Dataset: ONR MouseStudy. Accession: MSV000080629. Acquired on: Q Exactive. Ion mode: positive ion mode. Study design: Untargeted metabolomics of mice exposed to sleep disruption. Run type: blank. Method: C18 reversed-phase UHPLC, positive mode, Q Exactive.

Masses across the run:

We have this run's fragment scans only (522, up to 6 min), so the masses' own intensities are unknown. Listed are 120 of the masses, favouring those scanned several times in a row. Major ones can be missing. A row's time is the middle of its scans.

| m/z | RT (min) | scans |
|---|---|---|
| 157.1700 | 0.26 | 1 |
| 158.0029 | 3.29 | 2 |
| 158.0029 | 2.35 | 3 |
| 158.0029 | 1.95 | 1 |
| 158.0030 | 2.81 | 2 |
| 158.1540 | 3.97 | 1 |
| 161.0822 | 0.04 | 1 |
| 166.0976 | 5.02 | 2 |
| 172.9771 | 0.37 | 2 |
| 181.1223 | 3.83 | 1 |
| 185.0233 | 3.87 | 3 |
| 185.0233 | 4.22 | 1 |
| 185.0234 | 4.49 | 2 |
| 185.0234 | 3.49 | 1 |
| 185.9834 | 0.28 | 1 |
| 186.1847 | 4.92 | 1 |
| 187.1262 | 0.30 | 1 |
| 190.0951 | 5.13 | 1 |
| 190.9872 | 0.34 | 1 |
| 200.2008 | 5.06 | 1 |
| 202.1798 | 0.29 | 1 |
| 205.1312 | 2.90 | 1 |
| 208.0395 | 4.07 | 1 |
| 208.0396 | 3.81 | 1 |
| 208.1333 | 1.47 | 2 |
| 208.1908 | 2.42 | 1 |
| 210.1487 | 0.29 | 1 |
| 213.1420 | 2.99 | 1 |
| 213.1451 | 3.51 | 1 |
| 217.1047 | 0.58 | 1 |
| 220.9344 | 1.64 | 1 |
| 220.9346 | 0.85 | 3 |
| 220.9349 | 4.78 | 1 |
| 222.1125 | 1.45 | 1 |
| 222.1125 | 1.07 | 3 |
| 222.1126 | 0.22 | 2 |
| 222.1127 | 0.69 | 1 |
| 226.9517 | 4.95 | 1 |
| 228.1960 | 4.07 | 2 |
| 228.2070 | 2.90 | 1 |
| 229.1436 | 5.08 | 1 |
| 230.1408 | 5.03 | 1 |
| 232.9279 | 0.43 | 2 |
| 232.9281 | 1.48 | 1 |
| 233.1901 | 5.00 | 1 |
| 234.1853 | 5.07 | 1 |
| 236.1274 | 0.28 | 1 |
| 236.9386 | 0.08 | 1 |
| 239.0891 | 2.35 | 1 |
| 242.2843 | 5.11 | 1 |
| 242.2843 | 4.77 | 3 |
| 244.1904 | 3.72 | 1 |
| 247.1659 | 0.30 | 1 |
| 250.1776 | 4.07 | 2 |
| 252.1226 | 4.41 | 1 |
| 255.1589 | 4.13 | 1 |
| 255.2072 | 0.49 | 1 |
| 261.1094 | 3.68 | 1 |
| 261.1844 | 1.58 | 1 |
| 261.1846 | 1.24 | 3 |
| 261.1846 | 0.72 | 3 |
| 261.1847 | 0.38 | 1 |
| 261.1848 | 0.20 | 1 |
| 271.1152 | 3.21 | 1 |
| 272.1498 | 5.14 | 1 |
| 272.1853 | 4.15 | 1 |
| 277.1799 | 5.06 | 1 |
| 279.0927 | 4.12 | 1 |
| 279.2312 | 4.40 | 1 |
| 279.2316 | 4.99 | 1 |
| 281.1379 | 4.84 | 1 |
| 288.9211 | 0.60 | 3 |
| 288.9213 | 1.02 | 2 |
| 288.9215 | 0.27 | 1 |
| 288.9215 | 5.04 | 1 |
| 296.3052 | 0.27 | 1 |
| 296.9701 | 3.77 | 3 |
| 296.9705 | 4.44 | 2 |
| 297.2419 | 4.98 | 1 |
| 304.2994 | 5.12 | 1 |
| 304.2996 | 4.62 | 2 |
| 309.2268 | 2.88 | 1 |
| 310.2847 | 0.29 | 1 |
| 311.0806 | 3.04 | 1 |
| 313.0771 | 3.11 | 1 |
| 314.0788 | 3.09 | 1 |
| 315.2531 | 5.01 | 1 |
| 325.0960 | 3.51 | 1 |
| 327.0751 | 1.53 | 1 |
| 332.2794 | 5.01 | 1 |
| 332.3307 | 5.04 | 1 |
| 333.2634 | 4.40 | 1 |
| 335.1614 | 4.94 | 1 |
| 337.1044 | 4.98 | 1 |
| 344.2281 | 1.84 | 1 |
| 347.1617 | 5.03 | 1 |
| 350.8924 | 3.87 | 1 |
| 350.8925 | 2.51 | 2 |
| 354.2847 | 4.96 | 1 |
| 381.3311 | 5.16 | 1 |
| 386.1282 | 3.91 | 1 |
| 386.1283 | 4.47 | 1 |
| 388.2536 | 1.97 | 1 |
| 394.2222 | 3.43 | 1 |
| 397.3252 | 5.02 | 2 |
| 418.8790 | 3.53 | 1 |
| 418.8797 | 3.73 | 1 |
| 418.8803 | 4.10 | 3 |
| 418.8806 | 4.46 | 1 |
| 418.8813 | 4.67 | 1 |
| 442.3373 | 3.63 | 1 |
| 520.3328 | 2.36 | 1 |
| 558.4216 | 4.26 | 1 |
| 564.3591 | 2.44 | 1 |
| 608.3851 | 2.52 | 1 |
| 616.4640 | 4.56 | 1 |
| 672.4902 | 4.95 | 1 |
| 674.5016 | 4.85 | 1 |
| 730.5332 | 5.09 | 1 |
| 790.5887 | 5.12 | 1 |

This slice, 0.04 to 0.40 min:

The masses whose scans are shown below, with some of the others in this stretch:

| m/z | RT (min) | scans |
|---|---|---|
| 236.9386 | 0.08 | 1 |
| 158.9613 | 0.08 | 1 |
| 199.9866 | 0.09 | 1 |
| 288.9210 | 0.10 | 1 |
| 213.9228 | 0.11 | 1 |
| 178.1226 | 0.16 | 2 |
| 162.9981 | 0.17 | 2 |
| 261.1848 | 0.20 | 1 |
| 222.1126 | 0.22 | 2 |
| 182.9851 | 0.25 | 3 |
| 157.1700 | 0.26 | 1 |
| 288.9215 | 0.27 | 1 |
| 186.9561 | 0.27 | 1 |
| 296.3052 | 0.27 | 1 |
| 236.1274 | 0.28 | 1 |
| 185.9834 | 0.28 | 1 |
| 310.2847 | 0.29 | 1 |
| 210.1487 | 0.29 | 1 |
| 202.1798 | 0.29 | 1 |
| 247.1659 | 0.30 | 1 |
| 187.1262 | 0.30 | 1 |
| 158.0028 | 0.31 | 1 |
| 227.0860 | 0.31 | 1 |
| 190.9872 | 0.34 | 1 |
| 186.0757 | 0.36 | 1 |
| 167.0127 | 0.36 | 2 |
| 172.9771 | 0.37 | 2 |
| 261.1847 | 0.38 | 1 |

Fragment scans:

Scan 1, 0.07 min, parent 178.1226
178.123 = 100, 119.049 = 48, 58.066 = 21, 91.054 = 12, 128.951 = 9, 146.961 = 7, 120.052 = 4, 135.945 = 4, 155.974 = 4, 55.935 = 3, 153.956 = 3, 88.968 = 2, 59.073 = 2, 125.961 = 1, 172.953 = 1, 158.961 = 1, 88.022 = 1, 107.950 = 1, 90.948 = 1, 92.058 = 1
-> [M]+ of C11H16NO; a weak lead is trimethyl(phenacyl)azanium, C[N+](C)(C)CC(=O)c1ccccc1 or something close to it.
Possible structures for C11H16NO [M]+ (probability):
  trimethyl(phenacyl)azanium, C[N+](C)(C)CC(=O)c1ccccc1 44%
  not listed 56%
Peak assignments:
  178.123 precursor
  119.049 C8H7O+ (C3H9N lost)
  91.054 C7H7+ (C4H9NO lost)
  58.066 C3H8N+ (C8H8O lost)

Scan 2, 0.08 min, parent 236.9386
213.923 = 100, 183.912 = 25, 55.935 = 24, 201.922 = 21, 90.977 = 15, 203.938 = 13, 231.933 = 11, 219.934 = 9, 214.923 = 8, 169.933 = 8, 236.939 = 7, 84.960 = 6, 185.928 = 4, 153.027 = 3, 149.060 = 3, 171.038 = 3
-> Likely inorganic or metal-containing ion.

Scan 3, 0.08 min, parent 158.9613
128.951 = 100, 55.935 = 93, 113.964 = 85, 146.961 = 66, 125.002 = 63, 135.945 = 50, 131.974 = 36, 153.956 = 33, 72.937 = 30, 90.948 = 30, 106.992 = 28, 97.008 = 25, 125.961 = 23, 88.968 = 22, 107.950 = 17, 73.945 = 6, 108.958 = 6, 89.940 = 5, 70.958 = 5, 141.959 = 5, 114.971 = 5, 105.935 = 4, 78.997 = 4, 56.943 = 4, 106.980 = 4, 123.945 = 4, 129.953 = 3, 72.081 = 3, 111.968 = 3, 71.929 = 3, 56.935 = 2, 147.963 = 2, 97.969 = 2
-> Likely salt cluster ion.

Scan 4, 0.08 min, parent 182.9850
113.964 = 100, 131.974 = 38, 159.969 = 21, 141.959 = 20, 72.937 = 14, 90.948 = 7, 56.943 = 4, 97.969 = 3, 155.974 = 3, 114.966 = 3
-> Likely inorganic or metal-containing ion.

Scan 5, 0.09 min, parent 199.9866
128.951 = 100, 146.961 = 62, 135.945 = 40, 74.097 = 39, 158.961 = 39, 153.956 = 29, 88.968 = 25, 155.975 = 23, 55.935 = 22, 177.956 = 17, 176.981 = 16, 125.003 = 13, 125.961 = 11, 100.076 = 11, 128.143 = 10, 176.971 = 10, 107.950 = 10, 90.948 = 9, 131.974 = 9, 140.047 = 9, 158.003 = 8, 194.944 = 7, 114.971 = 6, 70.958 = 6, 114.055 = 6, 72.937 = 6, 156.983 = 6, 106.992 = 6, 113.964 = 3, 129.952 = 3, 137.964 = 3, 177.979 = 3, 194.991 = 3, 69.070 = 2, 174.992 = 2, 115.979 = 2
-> Likely inorganic or metal-containing ion.

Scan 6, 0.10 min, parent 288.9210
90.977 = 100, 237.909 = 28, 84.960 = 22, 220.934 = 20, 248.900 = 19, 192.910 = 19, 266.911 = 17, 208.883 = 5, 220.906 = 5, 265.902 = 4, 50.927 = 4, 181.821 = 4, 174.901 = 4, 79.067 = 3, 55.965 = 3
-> Likely inorganic or metal-containing ion.

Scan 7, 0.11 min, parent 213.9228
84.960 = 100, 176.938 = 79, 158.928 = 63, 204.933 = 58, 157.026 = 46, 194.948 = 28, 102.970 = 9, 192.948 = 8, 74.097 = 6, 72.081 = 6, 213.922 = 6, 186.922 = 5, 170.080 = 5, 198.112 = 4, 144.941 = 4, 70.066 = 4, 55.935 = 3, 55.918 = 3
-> Likely inorganic or metal-containing ion.

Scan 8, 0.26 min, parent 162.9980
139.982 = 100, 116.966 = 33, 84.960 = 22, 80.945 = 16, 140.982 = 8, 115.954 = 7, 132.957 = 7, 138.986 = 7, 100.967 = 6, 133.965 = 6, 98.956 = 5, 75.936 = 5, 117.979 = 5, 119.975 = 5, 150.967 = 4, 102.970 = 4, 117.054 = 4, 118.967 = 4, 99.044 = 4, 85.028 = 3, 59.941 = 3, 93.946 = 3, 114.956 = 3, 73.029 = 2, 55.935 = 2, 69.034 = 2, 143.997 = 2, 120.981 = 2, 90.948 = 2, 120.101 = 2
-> Likely inorganic or metal-containing ion. A better scan would help confirm this.

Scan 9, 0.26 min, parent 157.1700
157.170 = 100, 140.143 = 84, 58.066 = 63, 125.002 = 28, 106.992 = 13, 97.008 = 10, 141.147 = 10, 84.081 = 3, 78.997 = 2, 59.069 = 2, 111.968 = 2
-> [M+H]+ of C9H20N2; a weak lead is 4-Amino-2,2,6,6-tetramethylpyridine, CC1(C)CC(N)CC(C)(C)N1 or something close to it.
Possible structures for C9H20N2 [M+H]+ (probability):
  4-Amino-2,2,6,6-tetramethylpyridine, CC1(C)CC(N)CC(C)(C)N1 49%
  not listed 51%
Peak assignments:
  157.170 precursor
  140.143 C9H18N+ (NH3 lost)
  58.066 C3H8N+ (C6H13N lost)

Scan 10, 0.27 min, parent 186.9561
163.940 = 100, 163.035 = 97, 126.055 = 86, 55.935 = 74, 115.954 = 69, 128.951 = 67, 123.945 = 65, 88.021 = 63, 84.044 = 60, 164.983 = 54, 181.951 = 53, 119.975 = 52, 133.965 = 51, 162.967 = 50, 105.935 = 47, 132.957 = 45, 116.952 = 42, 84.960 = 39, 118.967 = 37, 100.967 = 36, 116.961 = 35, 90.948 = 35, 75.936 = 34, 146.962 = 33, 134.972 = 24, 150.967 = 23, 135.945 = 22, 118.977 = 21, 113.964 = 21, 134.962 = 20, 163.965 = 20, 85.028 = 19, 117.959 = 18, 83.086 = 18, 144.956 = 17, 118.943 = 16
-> Likely inorganic or metal-containing ion.

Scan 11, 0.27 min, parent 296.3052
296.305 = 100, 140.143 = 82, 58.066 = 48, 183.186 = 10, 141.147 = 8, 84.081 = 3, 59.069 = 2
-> Best ion formula, uncertain: C18H38N3+.
Peak assignments:
  296.305 precursor
  183.186 C11H23N2+ (C7H15N lost)
  140.143 C9H18N+ (C9H20N2 lost)
  58.066 C3H8N+

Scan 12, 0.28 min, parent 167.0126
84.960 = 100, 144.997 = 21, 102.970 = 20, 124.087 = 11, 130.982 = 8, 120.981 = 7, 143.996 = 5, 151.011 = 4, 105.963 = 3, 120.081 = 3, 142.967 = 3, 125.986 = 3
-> Likely calcium adduct ion: CaC5H7N2O2+.

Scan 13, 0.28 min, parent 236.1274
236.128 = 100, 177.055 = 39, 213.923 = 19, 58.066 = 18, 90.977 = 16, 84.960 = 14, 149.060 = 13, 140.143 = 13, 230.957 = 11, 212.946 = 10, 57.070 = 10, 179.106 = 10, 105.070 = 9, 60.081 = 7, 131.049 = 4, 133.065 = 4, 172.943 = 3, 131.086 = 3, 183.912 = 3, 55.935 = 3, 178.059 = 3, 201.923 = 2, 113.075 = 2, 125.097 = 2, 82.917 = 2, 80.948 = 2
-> Best ion formula, uncertain: C13H18NO3+.
Peak assignments:
  236.128 precursor
  179.106 C11H15O2+ (C2H3NO lost)
  177.055 C10H9O3+ (C3H9N lost)
  149.060 C9H9O2+ (C4H9NO lost)
  133.065 C9H9O+ (C4H9NO2 lost)
  131.086 C10H11+ (C3H7NO3 lost)
  131.049 C9H7O+ (C4H11NO2 lost)
  125.097 C8H13O+ (C5H5NO2 lost)
  105.070 C8H9+ (C5H9NO3 lost)
  60.081 C3H10N+ (C10H8O3 lost)
  58.066 C3H8N+ (C10H10O3 lost)
  57.070 C4H9+ (C9H9NO3 lost)

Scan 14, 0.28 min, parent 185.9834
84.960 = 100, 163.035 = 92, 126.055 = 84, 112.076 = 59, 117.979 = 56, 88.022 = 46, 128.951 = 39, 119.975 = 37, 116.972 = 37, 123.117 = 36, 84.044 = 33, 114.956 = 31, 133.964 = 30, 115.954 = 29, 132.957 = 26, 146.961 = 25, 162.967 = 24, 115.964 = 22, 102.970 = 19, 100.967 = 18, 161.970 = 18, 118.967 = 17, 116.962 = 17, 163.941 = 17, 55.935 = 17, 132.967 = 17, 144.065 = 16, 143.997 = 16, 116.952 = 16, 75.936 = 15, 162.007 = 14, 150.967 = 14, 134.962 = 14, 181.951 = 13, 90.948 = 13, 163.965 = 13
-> Likely inorganic or metal-containing ion.

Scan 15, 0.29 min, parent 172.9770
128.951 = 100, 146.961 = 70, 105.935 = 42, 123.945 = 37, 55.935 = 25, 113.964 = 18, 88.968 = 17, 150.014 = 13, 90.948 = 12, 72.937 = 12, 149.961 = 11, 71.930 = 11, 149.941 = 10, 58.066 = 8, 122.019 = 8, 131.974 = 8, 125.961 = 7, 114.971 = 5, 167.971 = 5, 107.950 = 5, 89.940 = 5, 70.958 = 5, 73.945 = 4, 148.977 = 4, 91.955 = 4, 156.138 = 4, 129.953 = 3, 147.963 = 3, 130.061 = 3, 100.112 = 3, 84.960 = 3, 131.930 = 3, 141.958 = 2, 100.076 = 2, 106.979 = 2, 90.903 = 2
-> Likely inorganic or metal-containing ion.

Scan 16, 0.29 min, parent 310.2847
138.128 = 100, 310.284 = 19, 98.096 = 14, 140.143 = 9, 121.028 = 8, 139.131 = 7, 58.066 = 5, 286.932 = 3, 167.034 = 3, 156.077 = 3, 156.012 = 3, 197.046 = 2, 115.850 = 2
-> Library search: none. Formula candidates: C18H36N3O+ 0.66. The first would be C18H35N3O as [M+H]+. If C18H36N3O+: peaks explained: 140.143 C9H18N+, 138.128 C9H16N+, 98.096 C6H12N+, 58.066 C3H8N+.

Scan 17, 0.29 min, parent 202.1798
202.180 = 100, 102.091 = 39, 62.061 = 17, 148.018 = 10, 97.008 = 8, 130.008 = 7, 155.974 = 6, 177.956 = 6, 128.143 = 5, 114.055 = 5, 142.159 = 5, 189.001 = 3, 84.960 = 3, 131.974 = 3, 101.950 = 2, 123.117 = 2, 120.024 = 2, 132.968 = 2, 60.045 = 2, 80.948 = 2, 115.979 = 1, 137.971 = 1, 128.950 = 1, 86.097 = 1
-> [M+H]+ of C11H23NO2; best candidate, uncertain: 4-Hydroxy-1-(2-hydroxyethyl)-2,2,6,6-tetramethylpiperidine, CC1(C)CC(O)CC(C)(C)N1CCO.
Possible structures for C11H23NO2 [M+H]+ (probability):
  4-Hydroxy-1-(2-hydroxyethyl)-2,2,6,6-tetramethylpiperidine, CC1(C)CC(O)CC(C)(C)N1CCO 54%
  1-(2-hydroxyethyl)-2,2,5,5-tetramethylpiperidin-4-ol, CC1(C)CN(CCO)C(C)(C)CC1O 7%
  1-hydroxy-2,2,6-trimethyl-6-propylpiperidin-4-ol, CCCC1(C)CC(O)CC(C)(C)N1O 7%
  2,2-diethyl-1-hydroxy-6,6-dimethylpiperidin-4-ol, CCC1(CC)CC(O)CC(C)(C)N1O 4%
  not listed 28%
Peak assignments:
  202.180 precursor
  142.159 C9H20N+ (C2H4O2 lost)
  128.143 C8H18N+ (C3H6O2 lost)
  123.117 C9H15+
  102.091 C5H12NO+ (C6H12O lost)
  62.061 C2H8NO+ (C9H16O lost)
  60.045 C2H6NO+ (C9H18O lost)

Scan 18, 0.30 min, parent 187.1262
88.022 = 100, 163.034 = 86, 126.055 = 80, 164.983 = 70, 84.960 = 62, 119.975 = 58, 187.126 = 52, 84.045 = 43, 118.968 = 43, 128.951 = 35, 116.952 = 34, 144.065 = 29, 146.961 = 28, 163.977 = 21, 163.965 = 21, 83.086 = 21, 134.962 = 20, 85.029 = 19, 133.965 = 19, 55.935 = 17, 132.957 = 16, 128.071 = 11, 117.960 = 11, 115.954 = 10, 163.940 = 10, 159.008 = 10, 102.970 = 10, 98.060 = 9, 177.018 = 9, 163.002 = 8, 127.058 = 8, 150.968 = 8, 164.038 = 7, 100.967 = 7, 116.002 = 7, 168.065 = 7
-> Best ion formula, uncertain: C9H19N2S+. The call may need more than this one scan. Much of the strong signal is not assigned to this ion.

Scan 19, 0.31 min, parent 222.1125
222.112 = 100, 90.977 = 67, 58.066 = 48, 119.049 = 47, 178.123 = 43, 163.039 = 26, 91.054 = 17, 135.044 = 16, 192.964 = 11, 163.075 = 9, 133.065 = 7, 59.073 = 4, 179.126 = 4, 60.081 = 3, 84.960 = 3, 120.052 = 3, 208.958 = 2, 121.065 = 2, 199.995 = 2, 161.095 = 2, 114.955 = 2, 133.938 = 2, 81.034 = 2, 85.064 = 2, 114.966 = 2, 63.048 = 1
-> Composition C12H16NO3+; not identified further.
Possible structures for C12H16NO3 [M]+ (probability):
  C[N+](C)(C)CC(=O)c1ccc(C(=O)O)cc1 (in silico) 9%
  C[N+](C)(C)C(C(=O)O)C(=O)c1ccccc1 (in silico) 7%
  not listed 84%
Peak assignments:
  222.112 precursor
  178.123 C11H16NO+ (CO2 lost)
  163.075 C10H11O2+ (C2H5NO lost)
  163.039 C9H7O3+ (C3H9N lost)
  135.044 C8H7O2+ (C4H9NO lost)
  133.065 C9H9O+ (C3H7NO2 lost)
  119.049 C8H7O+ (C4H9NO2 lost)
  91.054 C7H7+ (C5H9NO3 lost)
  60.081 C3H10N+ (C9H6O3 lost)
  58.066 C3H8N+ (C9H8O3 lost)

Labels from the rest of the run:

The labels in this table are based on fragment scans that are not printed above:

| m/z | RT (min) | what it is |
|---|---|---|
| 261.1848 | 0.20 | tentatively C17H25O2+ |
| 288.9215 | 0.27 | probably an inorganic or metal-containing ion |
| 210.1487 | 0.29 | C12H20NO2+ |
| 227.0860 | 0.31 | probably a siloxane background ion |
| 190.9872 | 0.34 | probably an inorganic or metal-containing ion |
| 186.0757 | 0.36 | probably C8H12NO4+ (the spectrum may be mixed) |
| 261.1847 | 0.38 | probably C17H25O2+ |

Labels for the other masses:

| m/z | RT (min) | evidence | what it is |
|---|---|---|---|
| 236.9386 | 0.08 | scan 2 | probably an inorganic or metal-containing ion |
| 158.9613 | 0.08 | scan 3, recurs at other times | probably a salt cluster ion (perhaps background, or a peak's tail) |
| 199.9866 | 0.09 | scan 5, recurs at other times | probably an inorganic or metal-containing ion (perhaps background, or a peak's tail) |
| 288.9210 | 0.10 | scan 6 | probably an inorganic or metal-containing ion |
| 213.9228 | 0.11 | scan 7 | probably an inorganic or metal-containing ion |
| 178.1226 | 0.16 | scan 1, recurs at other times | tentatively trimethyl(phenacyl)azanium or an isomer, C11H16NO [M]+ (perhaps background, or a peak's tail) |
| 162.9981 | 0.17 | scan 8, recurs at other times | probably an inorganic or metal-containing ion (perhaps background, or a peak's tail) |
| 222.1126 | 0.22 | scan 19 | C12H16NO3+ |
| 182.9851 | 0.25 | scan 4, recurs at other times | probably an inorganic or metal-containing ion (perhaps background, or a peak's tail) |
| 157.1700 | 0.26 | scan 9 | tentatively 4-Amino-2,2,6,6-tetramethylpyridine or an isomer, C9H20N2 [M+H]+, usually a lab contaminant |
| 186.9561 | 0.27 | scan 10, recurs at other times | probably an inorganic or metal-containing ion (perhaps background, or a peak's tail) |
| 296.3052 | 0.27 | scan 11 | tentatively C18H38N3+ |
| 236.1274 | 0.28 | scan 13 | tentatively C13H18NO3+ |
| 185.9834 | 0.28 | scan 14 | probably an inorganic or metal-containing ion |
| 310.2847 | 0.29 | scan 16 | unknown |
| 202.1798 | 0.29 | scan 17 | tentatively 4-Hydroxy-1-(2-hydroxyethyl)-2,2,6,6-tetramethylpiperidine, C11H23NO2 [M+H]+, usually a lab contaminant |
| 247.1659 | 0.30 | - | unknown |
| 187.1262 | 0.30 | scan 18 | tentatively C9H19N2S+ (the spectrum may be mixed) |
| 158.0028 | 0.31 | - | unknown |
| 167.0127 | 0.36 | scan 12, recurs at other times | probably a calcium adduct ion (perhaps background, or a peak's tail) |
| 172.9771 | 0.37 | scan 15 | probably an inorganic or metal-containing ion |